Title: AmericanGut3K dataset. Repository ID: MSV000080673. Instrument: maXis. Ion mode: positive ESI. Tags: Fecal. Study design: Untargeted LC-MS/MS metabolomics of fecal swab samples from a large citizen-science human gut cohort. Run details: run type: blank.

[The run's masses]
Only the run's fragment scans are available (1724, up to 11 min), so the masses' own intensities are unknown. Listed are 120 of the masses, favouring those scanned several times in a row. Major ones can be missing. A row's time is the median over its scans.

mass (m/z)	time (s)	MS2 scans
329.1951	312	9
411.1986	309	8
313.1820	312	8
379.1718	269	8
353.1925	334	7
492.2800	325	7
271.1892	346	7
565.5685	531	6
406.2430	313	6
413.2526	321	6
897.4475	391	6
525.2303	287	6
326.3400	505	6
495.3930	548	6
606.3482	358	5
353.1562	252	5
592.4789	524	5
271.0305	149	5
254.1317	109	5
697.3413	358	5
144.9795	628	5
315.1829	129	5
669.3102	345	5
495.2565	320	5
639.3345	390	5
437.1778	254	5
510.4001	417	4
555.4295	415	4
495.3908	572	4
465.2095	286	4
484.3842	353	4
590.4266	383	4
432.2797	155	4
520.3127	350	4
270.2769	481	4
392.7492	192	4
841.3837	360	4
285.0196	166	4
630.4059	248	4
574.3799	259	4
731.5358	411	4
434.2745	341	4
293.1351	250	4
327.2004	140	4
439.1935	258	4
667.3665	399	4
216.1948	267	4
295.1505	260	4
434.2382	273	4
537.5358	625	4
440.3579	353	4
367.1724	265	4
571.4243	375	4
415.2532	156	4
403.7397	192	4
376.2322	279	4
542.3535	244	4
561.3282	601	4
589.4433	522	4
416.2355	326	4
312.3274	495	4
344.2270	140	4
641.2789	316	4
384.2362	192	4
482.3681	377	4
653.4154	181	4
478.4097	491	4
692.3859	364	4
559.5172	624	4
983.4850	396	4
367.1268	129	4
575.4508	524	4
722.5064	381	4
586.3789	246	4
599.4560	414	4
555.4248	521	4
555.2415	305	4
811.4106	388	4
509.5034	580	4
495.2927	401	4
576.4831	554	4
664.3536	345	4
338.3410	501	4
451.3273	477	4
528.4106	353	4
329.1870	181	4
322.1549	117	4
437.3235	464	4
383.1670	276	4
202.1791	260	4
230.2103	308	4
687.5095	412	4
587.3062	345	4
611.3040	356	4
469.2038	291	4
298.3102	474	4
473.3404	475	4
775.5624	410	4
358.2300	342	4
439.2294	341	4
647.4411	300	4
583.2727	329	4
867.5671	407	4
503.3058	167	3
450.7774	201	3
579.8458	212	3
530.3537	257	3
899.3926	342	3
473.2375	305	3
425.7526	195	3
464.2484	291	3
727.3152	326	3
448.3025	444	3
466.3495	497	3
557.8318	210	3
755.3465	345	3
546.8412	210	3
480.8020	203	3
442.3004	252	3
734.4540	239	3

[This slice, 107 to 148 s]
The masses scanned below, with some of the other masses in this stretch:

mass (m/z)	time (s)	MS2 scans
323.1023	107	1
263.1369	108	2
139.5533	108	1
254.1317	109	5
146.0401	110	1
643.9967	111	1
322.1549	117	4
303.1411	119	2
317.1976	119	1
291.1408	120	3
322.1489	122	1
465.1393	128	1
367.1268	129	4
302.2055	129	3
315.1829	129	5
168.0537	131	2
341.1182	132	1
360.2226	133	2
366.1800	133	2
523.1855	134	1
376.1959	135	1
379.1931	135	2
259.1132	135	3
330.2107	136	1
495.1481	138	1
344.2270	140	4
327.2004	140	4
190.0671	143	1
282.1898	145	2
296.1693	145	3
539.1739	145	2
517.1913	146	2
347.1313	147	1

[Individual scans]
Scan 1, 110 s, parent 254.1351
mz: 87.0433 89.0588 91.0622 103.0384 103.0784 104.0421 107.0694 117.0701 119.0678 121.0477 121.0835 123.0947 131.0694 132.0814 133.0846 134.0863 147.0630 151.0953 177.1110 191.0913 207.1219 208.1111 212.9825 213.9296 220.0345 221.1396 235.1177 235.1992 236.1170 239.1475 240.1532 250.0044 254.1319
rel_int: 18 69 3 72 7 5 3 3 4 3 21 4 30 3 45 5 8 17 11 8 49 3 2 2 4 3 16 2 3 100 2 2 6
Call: By mass alone: 103.0384 C4H7O3+, 89.0588 C4H9O2+, 87.0433 C4H7O2+. Possible markers: 89.0588 (polyethylene glycol unit). No formula scored well. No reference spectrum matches.

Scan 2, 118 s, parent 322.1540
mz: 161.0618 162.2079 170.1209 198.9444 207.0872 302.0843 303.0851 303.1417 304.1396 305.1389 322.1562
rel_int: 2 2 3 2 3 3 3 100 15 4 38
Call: Best ion formula, uncertain: C19H20N3O2+. This scan alone may not settle the call.

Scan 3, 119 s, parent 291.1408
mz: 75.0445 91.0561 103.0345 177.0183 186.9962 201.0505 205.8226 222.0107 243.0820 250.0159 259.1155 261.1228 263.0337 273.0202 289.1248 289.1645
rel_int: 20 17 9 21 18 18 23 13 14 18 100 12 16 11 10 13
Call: By mass alone: 75.0445 C3H7O2+. Ranked ion formulas (unconfirmed): C17H23O2S+ 0.08. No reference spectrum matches.

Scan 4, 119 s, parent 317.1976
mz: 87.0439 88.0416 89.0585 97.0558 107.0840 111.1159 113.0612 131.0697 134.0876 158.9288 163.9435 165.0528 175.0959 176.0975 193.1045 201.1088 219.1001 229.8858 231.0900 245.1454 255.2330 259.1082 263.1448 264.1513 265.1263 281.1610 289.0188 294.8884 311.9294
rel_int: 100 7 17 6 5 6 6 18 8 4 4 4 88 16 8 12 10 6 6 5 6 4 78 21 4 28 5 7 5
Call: By mass alone: 111.1159 C8H15+, 89.0585 C4H9O2+, 87.0439 C4H7O2+. Possible markers: 89.0585 (polyethylene glycol unit). No formula scored well. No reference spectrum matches.

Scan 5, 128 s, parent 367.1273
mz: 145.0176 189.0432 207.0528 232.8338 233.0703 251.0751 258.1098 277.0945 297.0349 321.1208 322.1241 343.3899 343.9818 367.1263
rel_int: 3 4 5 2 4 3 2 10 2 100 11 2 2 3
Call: Ion C20H19N2O5+, likely [M+H]+ of C20H18N2O5; structure open. This scan alone may not settle the call.
Assigned peaks: 277.0945: C14H15NO5+•; 321.1208: C19H17N2O3+ loss of CH2O2; 367.1263: precursor

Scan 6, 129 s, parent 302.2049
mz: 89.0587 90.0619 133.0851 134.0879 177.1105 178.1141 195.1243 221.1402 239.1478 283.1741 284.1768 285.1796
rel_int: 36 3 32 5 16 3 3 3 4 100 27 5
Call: Probably not a sample metabolite as such: magnesium adduct ion, MgC16H31O2Na+.

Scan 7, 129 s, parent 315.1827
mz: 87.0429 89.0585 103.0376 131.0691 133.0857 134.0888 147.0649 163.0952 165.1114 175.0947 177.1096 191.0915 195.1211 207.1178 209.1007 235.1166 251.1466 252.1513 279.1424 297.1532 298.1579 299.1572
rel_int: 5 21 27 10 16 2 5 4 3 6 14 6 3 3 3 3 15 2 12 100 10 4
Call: Probably not a sample metabolite as such: magnesium adduct ion, MgC15H31O3S+.

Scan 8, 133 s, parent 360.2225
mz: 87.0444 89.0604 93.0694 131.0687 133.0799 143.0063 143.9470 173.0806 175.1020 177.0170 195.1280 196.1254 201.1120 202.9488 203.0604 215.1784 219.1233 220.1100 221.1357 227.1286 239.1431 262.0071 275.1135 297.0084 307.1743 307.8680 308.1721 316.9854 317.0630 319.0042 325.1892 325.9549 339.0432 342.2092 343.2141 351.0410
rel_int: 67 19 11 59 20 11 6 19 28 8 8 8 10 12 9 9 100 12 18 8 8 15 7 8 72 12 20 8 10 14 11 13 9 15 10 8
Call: By mass alone: 93.0694 C7H9+, 89.0604 C4H9O2+, 87.0444 C4H7O2+. Possible markers: 89.0604 (polyethylene glycol unit). No formula scored well. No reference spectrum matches.

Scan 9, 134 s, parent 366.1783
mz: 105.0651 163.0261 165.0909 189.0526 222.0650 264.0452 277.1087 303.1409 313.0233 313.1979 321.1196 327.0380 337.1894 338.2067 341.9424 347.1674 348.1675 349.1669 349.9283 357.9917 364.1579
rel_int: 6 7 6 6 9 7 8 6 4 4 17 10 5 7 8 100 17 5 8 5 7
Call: Mass differences fit H2O to 348.1675, C2H7N to 321.1196. By mass alone: 105.0651 C3H9N2O2+. No formula scored well. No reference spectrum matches.

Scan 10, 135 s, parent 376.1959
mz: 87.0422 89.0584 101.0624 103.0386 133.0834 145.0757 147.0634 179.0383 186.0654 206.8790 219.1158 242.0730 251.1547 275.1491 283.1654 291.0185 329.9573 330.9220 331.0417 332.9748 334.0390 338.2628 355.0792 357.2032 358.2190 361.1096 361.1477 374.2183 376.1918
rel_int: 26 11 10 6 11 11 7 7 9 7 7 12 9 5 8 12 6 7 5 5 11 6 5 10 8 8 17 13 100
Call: By mass alone: 145.0757 C9H9N2+, 103.0386 C4H7O3+. No formula scored well. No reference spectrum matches.

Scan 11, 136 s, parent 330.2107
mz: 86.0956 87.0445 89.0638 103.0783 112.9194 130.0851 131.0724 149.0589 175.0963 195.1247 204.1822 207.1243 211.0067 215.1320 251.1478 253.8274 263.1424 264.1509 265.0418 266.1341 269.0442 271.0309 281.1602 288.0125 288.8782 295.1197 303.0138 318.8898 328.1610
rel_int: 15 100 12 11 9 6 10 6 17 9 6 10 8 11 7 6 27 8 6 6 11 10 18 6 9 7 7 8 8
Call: By mass alone: 87.0445 C4H7O2+, 86.0956 C5H12N+. Possible markers: 86.0956 (leucine or isoleucine immonium). No formula scored well. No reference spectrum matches.

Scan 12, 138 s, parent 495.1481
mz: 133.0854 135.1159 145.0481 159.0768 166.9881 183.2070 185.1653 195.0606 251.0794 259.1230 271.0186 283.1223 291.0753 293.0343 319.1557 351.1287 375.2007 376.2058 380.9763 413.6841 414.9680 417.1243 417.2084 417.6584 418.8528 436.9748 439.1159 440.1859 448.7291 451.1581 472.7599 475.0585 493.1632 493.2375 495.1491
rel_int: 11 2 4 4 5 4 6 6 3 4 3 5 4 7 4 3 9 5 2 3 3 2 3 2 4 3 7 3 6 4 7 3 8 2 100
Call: Best ion formula, uncertain: C19H28KN4O9+. This ion alone may not settle the call.

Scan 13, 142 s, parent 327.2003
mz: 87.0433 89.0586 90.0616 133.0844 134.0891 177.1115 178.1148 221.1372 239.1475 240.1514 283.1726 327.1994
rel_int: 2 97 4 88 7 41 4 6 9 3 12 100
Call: Tentatively heptaethylene glycol, OCCOCCOCCOCCOCCOCCOCCO (C14H30O8, [M+H]+). This scan alone may not settle the call.
Assigned peaks: 89.0586: C4H9O2+; 221.1372: C10H21O5+ loss of C4H10O3; 239.1475: C10H23O6+ loss of C4H8O2; 327.1994: precursor
Chance of each structure for C14H30O8 [M+H]+: 54% heptaethylene glycol, OCCOCCOCCOCCOCCOCCOCCO; 46% none of these

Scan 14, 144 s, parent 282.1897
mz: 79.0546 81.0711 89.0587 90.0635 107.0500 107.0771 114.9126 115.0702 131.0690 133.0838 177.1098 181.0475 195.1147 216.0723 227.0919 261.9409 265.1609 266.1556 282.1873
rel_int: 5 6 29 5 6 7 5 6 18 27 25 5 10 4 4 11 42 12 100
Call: By mass alone: 89.0587 C4H9O2+, 79.0546 C6H7+. Possible markers: 89.0587 (polyethylene glycol unit). No formula scored well. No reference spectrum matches.

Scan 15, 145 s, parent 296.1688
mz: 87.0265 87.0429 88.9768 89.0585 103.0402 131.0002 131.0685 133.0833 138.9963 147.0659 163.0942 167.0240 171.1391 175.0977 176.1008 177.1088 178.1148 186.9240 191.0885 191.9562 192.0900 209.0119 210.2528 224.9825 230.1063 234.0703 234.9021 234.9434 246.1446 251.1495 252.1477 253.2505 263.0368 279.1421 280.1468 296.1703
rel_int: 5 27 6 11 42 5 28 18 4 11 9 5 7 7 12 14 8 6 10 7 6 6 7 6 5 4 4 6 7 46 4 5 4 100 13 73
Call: Best ion formula, uncertain: C15H23N2O4+. The selected precursor is its M+1 isotope peak.

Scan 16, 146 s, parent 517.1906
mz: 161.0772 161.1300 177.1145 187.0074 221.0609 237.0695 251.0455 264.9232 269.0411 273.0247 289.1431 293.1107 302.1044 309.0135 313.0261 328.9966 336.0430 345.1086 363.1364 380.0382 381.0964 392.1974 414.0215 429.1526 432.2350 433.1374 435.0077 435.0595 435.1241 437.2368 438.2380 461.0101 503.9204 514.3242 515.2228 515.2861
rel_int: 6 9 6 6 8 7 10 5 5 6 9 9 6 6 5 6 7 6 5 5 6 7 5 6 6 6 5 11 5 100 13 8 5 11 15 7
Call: Best ion formula, uncertain: C18H38NaO13S+. This ion alone may not settle the call.
Assigned peaks: 289.1431: C12H26NaO4S+; 309.0135: C6H13O12S+; 433.1374: C15H29O12S+; 437.2368: C18H38NaO10+ loss of SO3

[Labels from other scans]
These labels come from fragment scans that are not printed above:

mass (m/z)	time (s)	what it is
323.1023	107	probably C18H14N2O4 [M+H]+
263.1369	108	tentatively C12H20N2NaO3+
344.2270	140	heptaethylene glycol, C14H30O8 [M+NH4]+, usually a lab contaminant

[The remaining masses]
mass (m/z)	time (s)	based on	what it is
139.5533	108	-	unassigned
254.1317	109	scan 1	unassigned
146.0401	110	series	probably an ethoxylated polymer, in a series with steps of C2H4O
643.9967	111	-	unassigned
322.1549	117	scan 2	tentatively C19H20N3O2+
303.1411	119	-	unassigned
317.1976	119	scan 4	unassigned
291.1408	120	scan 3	unassigned
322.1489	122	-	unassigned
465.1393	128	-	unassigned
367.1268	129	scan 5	probably C20H18N2O5 [M+H]+
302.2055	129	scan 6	probably a magnesium adduct ion
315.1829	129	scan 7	probably a magnesium adduct ion
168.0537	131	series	probably an ethoxylated polymer, in a series with steps of C2H4O
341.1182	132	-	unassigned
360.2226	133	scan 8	unassigned
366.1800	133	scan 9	unassigned
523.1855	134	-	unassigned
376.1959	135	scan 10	unassigned
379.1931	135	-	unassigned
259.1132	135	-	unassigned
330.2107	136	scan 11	unassigned
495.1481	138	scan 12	tentatively C19H28KN4O9+
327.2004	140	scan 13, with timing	probably [M+H]+ of the molecule that gives 344.2270 (heptaethylene glycol), usually a lab contaminant
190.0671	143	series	probably an ethoxylated polymer, in a series with steps of C2H4O
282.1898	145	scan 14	unassigned
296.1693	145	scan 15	perhaps an isotope peak of C15H23N2O4+
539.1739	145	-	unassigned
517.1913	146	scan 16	tentatively C18H38NaO13S+
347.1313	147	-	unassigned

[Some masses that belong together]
- At 140 s, 2 masses probably come from one molecule, heptaethylene glycol (C14H30O8), usually a lab contaminant: 344.2270 [M+NH4]+ and 327.2004 [M+H]+.